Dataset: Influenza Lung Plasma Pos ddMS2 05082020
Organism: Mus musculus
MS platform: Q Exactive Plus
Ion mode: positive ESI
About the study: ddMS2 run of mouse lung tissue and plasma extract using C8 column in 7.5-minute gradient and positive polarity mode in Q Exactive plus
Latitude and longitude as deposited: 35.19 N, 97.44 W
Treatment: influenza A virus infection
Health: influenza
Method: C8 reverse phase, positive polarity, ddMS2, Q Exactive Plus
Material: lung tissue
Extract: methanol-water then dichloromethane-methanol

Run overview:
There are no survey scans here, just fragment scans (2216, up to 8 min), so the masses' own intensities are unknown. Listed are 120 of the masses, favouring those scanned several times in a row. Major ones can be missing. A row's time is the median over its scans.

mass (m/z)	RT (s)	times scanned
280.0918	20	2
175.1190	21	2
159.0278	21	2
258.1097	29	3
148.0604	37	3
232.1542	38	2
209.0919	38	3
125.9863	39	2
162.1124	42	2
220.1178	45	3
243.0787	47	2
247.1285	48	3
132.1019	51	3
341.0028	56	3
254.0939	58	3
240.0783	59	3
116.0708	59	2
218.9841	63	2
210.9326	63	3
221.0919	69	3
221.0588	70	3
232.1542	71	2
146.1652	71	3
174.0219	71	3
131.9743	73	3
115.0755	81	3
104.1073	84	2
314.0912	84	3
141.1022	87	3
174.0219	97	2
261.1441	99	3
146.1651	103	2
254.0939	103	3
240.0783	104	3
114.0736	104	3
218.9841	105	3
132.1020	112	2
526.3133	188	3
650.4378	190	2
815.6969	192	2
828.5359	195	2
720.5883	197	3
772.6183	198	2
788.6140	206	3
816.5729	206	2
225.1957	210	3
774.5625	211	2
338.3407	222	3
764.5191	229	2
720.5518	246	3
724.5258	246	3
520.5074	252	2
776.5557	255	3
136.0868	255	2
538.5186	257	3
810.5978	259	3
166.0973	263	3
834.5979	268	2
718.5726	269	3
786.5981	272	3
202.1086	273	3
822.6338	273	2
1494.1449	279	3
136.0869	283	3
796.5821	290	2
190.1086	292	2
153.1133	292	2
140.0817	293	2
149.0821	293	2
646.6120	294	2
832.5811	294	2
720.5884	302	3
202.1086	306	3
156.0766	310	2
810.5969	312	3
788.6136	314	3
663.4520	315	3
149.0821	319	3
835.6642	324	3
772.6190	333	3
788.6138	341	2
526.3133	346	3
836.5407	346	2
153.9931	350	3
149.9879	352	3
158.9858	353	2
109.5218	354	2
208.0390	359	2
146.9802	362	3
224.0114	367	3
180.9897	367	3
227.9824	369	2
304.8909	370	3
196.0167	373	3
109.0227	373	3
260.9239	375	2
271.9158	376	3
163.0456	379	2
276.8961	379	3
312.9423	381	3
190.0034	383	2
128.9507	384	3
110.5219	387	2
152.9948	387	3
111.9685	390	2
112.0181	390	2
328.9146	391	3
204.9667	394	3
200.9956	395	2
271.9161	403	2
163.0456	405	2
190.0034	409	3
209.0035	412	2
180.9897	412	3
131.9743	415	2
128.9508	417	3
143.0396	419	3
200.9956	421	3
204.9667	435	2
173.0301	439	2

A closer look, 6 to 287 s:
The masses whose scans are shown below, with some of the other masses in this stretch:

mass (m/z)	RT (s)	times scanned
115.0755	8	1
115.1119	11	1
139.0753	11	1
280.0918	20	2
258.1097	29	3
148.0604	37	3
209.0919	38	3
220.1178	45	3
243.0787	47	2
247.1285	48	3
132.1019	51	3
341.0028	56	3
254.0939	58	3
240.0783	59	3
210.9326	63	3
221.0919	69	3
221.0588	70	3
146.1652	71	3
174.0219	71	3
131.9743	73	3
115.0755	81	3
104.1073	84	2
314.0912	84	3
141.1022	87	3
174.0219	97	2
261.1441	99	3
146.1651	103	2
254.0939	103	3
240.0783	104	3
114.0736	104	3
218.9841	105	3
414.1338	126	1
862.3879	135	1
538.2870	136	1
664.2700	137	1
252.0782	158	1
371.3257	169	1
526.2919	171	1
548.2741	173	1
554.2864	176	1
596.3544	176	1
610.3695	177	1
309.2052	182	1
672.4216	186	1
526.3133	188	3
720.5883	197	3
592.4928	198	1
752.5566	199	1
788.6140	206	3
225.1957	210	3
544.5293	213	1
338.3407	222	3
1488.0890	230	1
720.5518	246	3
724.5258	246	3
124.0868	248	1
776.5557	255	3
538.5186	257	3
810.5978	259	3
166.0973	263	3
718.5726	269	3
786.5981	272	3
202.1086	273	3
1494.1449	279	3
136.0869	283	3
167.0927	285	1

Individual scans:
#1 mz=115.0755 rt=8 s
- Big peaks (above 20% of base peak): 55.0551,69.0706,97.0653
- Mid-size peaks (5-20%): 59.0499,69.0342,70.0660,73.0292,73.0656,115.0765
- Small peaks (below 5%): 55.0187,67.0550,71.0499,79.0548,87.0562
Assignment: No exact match. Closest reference: Mevalolactone, CC1(O)CCOC(=O)C1 ([M+H]+ 131.0703), shifted by -15.9949 (-O). 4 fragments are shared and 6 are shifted. Ion C6H11O2+, neutral C6H10O2. Suggests one oxygen fewer (a deoxy form). The formula is firmer than the structure.
Peak assignments:
- 115.0765 = C6H11O2+ (precursor)
- 97.0653 = C6H9O+
- 79.0548 = C6H7+
- 73.0656 = C4H9O+
- 71.0499 = C4H7O+
- 69.0706 = C5H9+
- 69.0342 = C4H5O+
- 67.0550 = C5H7+
- 59.0499 = C3H7O+
- 55.0551 = C4H7+

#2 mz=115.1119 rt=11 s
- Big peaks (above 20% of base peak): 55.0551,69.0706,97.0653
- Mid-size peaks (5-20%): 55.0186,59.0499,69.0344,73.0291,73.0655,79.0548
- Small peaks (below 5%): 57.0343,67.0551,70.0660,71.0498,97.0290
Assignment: C7H15O+; most likely C7H14O as [M+H]+. No structure assigned. Class: Organooxygen compounds.
Peak assignments:
- 73.0655 = C4H9O+
- 69.0706 = C5H9+
- 67.0551 = C5H7+
- 59.0499 = C3H7O+
- 57.0343 = C3H5O+
- 55.0551 = C4H7+

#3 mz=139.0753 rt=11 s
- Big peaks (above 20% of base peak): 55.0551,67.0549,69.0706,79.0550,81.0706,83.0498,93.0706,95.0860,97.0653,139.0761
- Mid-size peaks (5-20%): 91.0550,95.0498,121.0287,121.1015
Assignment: C8H11O2+; most likely C8H10O2 as [M+H]+. No structure assigned.
Peak assignments:
- 139.0761 = C8H11O2+ (precursor)
- 97.0653 = C6H9O+
- 95.0860 = C7H11+
- 95.0498 = C6H7O+
- 93.0706 = C7H9+
- 91.0550 = C7H7+
- 83.0498 = C5H7O+
- 81.0706 = C6H9+
- 79.0550 = C6H7+
- 69.0706 = C5H9+
- 67.0549 = C5H7+
- 55.0551 = C4H7+

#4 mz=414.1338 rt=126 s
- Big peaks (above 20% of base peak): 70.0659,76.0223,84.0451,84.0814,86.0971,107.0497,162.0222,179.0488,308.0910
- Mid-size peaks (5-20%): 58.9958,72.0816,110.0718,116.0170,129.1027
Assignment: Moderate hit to S-(4-Hydroxybenzyl)glutathione, NC(CCC(=O)NC(CSCc1ccc(O)cc1)C(=O)NCC(=O)O)C(=O)O; C17H23N3O7S as [M+H]+. The formula is firmer than the structure. The isomer C=CC=CC=CC(=O)NC(CCC(=O)NC(CS)C(=O)NCC(=O)O)C(=O)O fits about as well.
Peak assignments:
- 179.0488 = C5H11N2O3S+
- 162.0222 = C5H8NO3S+
- 116.0170 = C4H6NOS+
- 107.0497 = C7H7O+
- 84.0451 = C4H6NO+
- 76.0223 = C2H6NS+
- 58.9958 = C2H3S+

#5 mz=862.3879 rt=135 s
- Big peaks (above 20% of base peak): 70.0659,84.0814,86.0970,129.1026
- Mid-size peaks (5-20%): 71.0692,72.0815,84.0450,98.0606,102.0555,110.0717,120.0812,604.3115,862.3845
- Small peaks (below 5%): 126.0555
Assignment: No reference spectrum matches. Formula: undetermined. Small ions: 120.0812 C8H10N+, 110.0717 C5H8N3+, 102.0555 C4H8NO2+, 98.0606 C5H8NO+, 86.0970 C5H12N+, 84.0814 C5H10N+, 84.0450 C4H6NO+, 72.0815 C4H10N+, 70.0659 C4H8N+. Commonly read as 86.0970 (leucine or isoleucine immonium), 84.0814 (lysine or pipecolate immonium), 84.0450 (glutamate or glutamine fragment), though other structures fit.

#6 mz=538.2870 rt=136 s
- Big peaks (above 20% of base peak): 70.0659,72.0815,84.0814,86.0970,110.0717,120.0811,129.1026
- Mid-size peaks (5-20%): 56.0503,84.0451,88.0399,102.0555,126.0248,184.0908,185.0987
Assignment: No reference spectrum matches. Formula: undetermined. Small ions: 120.0811 C8H10N+, 110.0717 C5H8N3+, 102.0555 C4H8NO2+, 88.0399 C3H6NO2+, 86.0970 C5H12N+, 84.0814 C5H10N+, 84.0451 C4H6NO+, 72.0815 C4H10N+, 70.0659 C4H8N+, 56.0503 C3H6N+. Commonly read as 120.0811 (phenylalanine immonium), 110.0717 (histidine immonium), 84.0814 (lysine or pipecolate immonium), though other structures fit.

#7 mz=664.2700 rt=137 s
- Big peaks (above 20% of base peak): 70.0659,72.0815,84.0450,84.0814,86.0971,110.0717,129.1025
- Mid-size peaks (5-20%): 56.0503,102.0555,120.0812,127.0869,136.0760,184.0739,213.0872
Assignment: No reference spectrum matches. Formula: undetermined. Small ions: 120.0812 C8H10N+, 110.0717 C5H8N3+, 102.0555 C4H8NO2+, 86.0971 C5H12N+, 84.0814 C5H10N+, 84.0450 C4H6NO+, 72.0815 C4H10N+, 70.0659 C4H8N+, 56.0503 C3H6N+. Commonly read as 110.0717 (histidine immonium), 84.0814 (lysine or pipecolate immonium), 84.0450 (glutamate or glutamine fragment), though other structures fit.

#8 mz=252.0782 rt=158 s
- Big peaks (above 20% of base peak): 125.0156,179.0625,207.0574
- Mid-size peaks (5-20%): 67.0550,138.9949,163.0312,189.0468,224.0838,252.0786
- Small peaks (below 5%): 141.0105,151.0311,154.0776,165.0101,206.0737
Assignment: C13H15ClNO2+; most likely C13H14ClNO2 as [M+H]+. No structure assigned. Class: Benzene and substituted derivatives.
Peak assignments:
- 252.0786 = C13H15ClNO2+ (precursor)
- 224.0838 = C12H15ClNO+
- 207.0574 = C12H12ClO+
- 206.0737 = C12H13ClN+
- 189.0468 = C12H10Cl+
- 179.0625 = C11H12Cl+
- 163.0312 = C10H8Cl+
- 151.0311 = C9H8Cl+
- 138.9949 = C7H4ClO+
- 125.0156 = C7H6Cl+
- 67.0550 = C5H7+
Candidates for C13H14ClNO2 [M+H]+, with the chance of each:
- N-[(1S)-1-(2-chlorophenyl)-2-oxocyclohexyl]formamide, O=CNC1(c2ccccc2Cl)CCCCC1=O (in silico): 20%
- other: 80%

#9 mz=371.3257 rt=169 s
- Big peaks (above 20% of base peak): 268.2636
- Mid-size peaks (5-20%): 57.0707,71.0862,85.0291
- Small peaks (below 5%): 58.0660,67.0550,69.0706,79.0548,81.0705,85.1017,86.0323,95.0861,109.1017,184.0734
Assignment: C21H43N2O3, seen as [M]+. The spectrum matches Myristamidopropyl betaine, CCCCCCCCCCCCCC(=O)NCCC[N+](C)(C)CC(=O)O (MSI level 2). Branching and double-bond position are not determined by this spectrum.
Peak assignments:
- 268.2636 = C17H34NO+
- 109.1017 = C8H13+
- 95.0861 = C7H11+
- 85.1017 = C6H13+
- 81.0705 = C6H9+
- 71.0862 = C5H11+
- 69.0706 = C5H9+
- 67.0550 = C5H7+
- 57.0707 = C4H9+

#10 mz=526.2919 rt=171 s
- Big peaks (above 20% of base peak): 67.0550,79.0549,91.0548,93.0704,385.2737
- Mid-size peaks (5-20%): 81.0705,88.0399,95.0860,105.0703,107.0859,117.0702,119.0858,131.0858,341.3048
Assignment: lysophosphatidylethanolamine; LPE 22:6; C27H44NO7P; [M+H]+.
Peak assignments:
- 341.3048 = C21H41O3+
- 131.0858 = C10H11+
- 119.0858 = C9H11+
- 117.0702 = C9H9+
- 107.0859 = C8H11+
- 105.0703 = C8H9+
- 95.0860 = C7H11+
- 93.0704 = C7H9+
- 91.0548 = C7H7+
- 88.0399 = C3H6NO2+
- 81.0705 = C6H9+
- 79.0549 = C6H7+
- 67.0550 = C5H7+

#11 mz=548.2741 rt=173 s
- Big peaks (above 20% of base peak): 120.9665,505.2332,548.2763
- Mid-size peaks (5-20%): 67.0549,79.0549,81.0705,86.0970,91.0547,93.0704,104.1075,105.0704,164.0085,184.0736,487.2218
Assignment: Elutes with scan 10, and the two masses fit one molecule, C27H44NO7P, as [M+H]+ there and [M+Na]+ here. The ion is then C27H44NNaO7P+.
Peak assignments:
- 548.2763 = C27H44NNaO7P+ (precursor)
- 505.2332 = C25H39NaO7P+
- 487.2218 = C25H37NaO6P+
- 164.0085 = C2H8NNaO4P+
- 105.0704 = C8H9+
- 104.1075 = C5H14NO+
- 93.0704 = C7H9+
- 91.0547 = C7H7+
- 86.0970 = C5H12N+
- 81.0705 = C6H9+
- 79.0549 = C6H7+
- 67.0549 = C5H7+

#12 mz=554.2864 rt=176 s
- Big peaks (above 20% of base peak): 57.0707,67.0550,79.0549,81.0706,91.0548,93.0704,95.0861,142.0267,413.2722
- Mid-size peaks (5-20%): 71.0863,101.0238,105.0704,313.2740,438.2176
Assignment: Best ion formula, uncertain: C28H45NO8P+. Another ion of the same compound would help confirm this.
Peak assignments:
- 438.2176 = C23H35O6P+•
- 413.2722 = C26H37O4+
- 313.2740 = C19H37O3+
- 142.0267 = C2H9NO4P+
- 105.0704 = C8H9+
- 101.0238 = C4H5O3+
- 95.0861 = C7H11+
- 93.0704 = C7H9+
- 91.0548 = C7H7+
- 81.0706 = C6H9+
- 79.0549 = C6H7+
- 71.0863 = C5H11+
- 67.0550 = C5H7+
- 57.0707 = C4H9+

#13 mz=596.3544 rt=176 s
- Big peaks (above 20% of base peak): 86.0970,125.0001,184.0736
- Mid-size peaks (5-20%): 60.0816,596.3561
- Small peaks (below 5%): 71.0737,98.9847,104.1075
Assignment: Likely the lipid PC 20:1;O2 (C28H54NO10P, [M+H]+).
Peak assignments:
- 596.3561 = C28H55NO10P+ (precursor)
- 184.0736 = C5H15NO4P+
- 125.0001 = C2H6O4P+
- 86.0970 = C5H12N+
- 60.0816 = C3H10N+

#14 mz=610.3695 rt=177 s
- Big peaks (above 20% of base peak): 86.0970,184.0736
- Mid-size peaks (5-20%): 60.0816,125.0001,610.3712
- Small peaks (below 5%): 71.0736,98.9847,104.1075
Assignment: Tentatively the lipid PC 21:1;O2 (C29H56NO10P, [M+H]+).
Peak assignments:
- 610.3712 = C29H57NO10P+ (precursor)
- 184.0736 = C5H15NO4P+
- 125.0001 = C2H6O4P+
- 86.0970 = C5H12N+
- 60.0816 = C3H10N+

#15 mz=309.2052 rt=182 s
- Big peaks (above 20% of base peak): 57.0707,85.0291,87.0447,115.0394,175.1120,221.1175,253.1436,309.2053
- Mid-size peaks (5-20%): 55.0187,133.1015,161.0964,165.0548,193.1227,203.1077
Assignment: C18H29O4+; most likely C18H28O4 as [M+H]+. No structure assigned.
Peak assignments:
- 309.2053 = C18H29O4+ (precursor)
- 253.1436 = C14H21O4+
- 221.1175 = C13H17O3+
- 193.1227 = C12H17O2+
- 175.1120 = C12H15O+
- 165.0548 = C9H9O3+
- 161.0964 = C11H13O+
- 133.1015 = C10H13+
- 115.0394 = C5H7O3+
- 87.0447 = C4H7O2+
- 85.0291 = C4H5O2+
- 57.0707 = C4H9+
- 55.0187 = C3H3O+

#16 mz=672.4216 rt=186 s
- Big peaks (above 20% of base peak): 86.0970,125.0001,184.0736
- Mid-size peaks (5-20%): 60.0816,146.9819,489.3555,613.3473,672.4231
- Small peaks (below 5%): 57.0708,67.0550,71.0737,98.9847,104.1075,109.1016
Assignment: Ion formula C35H63NO9P+; adduct and structure open. Class: Glycerophospholipids.
Peak assignments:
- 672.4231 = C35H63NO9P+ (precursor)
- 184.0736 = C5H15NO4P+
- 125.0001 = C2H6O4P+
- 86.0970 = C5H12N+
- 60.0816 = C3H10N+

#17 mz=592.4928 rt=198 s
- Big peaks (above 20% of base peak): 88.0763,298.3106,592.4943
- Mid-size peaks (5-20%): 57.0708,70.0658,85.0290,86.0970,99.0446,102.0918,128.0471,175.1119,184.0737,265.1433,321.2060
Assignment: The ion is best explained as C36H66NO5+.
Peak assignments:
- 592.4943 = C36H66NO5+ (precursor)
- 321.2060 = C19H29O4+
- 298.3106 = C19H40NO+
- 265.1433 = C15H21O4+
- 175.1119 = C12H15O+
- 102.0918 = C5H12NO+
- 99.0446 = C5H7O2+
- 88.0763 = C4H10NO+
- 86.0970 = C5H12N+
- 85.0290 = C4H5O2+
- 70.0658 = C4H8N+
- 57.0708 = C4H9+

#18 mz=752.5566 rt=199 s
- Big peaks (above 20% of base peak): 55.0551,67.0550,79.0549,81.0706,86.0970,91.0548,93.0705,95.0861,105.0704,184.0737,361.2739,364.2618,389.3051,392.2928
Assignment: Ion formula C43H79NO7P+; adduct and structure open.
Peak assignments:
- 392.2928 = C20H43NO4P+
- 389.3051 = C25H41O3+
- 364.2618 = C18H39NO4P+
- 361.2739 = C23H37O3+
- 184.0737 = C5H15NO4P+
- 105.0704 = C8H9+
- 95.0861 = C7H11+
- 93.0705 = C7H9+
- 91.0548 = C7H7+
- 86.0970 = C5H12N+
- 81.0706 = C6H9+
- 79.0549 = C6H7+
- 67.0550 = C5H7+
- 55.0551 = C4H7+

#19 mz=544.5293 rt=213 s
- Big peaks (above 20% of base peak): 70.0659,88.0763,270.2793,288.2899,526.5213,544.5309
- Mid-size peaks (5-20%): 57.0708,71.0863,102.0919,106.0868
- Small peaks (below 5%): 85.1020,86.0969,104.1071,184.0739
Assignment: Level 4: C33H69NO4 | [M+H]+.
Peak assignments:
- 544.5309 = C33H70NO4+ (precursor)
- 526.5213 = C33H68NO3+
- 288.2899 = C17H38NO2+
- 270.2793 = C17H36NO+
- 106.0868 = C4H12NO2+
- 102.0919 = C5H12NO+
- 88.0763 = C4H10NO+
- 71.0863 = C5H11+
- 70.0659 = C4H8N+
- 57.0708 = C4H9+

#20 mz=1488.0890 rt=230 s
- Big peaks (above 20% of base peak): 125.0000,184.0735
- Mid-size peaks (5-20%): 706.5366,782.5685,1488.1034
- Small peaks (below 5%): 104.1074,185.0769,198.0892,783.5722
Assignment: Best ion formula, uncertain: C82H157N2O16P2+.
Peak assignments:
- 1488.1034 = C82H157N2O16P2+ (precursor)
- 184.0735 = C5H15NO4P+
- 125.0000 = C2H6O4P+

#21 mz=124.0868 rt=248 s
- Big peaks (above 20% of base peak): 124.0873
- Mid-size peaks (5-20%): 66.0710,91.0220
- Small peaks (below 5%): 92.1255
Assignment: Best ion formula, uncertain: C6H10N3+.

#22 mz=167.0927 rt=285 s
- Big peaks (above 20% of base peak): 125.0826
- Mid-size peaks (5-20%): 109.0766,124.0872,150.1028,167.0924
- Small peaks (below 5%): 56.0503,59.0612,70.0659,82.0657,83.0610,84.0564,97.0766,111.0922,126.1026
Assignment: C7H11N4O+; most likely C7H10N4O as [M+H]+. No structure assigned.
Peak assignments:
- 167.0924 = C7H11N4O+ (precursor)
- 125.0826 = C5H9N4+
- 124.0872 = C6H10N3+
- 109.0766 = C6H9N2+
Candidates for C7H10N4O [M+H]+, with the chance of each:
- CC(=O)Nc1nc(C)nc(C)n1 (in silico): 6%
- CC(=O)Nc1nnc(C)c(C)n1 (in silico): 5%
- N-[6-(methylamino)pyrimidin-4-yl]acetamide, CNc1cc(NC(C)=O)ncn1: 4%
- other: 85%

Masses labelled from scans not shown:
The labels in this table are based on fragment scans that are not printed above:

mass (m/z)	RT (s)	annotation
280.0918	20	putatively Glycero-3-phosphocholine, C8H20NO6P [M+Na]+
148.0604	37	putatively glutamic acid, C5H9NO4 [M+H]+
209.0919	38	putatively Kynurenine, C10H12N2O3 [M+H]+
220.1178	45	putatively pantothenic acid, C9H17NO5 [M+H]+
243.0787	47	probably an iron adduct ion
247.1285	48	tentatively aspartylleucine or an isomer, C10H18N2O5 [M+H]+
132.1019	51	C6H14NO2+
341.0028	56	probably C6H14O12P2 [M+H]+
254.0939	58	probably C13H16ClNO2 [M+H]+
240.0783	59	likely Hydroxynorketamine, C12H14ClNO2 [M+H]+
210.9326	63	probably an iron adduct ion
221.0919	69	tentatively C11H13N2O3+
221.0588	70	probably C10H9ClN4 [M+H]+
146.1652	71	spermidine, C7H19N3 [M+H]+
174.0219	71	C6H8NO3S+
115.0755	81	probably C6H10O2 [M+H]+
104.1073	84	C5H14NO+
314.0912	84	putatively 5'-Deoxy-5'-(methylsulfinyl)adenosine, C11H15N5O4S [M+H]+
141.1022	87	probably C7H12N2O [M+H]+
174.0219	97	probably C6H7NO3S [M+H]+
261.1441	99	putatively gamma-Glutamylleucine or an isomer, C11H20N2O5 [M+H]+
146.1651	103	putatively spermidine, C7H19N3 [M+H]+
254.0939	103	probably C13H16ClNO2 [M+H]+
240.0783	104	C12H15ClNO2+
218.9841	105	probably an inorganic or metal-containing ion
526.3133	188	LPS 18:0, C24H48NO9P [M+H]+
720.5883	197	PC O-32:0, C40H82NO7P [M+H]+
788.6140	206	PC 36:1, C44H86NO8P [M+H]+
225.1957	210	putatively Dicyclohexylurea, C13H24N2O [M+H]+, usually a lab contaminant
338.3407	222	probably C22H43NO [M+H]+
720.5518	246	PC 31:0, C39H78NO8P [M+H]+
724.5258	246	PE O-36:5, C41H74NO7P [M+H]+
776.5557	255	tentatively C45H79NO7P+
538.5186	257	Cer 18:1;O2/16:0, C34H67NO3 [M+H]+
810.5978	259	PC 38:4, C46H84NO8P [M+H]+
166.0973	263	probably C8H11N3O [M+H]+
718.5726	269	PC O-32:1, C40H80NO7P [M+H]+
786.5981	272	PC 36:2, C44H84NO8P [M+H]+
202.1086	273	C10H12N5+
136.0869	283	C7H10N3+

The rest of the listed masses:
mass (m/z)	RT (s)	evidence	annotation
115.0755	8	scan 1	probably C6H10O2 [M+H]+
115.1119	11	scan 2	probably C7H14O [M+H]+
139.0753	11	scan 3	probably C8H10O2 [M+H]+
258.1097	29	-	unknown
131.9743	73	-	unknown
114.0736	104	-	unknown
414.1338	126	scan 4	tentatively S-(4-Hydroxybenzyl)glutathione or an isomer, C17H23N3O7S [M+H]+
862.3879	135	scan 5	unknown
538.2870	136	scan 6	unknown
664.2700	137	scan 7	unknown
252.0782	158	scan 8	probably C13H14ClNO2 [M+H]+
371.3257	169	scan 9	putatively Myristamidopropyl betaine or an isomer, C21H43N2O3 [M]+, usually a lab contaminant
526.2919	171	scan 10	LPE 22:6, C27H44NO7P [M+H]+
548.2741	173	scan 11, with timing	probably [M+Na]+ of the molecule that gives 526.2919 (LPE 22:6)
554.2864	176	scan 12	tentatively C28H45NO8P+
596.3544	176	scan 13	likely PC 20:1;O2, C28H54NO10P [M+H]+
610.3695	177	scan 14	tentatively PC 21:1;O2, C29H56NO10P [M+H]+
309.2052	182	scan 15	probably C18H28O4 [M+H]+
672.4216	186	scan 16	C35H63NO9P+
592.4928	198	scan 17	C36H66NO5+
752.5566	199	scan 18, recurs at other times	C43H79NO7P+ (perhaps background, or a peak's tail)
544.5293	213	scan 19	probably C33H69NO4 [M+H]+
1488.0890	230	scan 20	tentatively C82H157N2O16P2+
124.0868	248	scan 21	tentatively C6H10N3+
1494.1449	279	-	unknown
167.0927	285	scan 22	probably C7H10N4O [M+H]+

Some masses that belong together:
- At 171 s, 2 masses probably come from one molecule, LPE 22:6 (C27H44NO7P): 526.2919 [M+H]+ and 548.2741 [M+Na]+.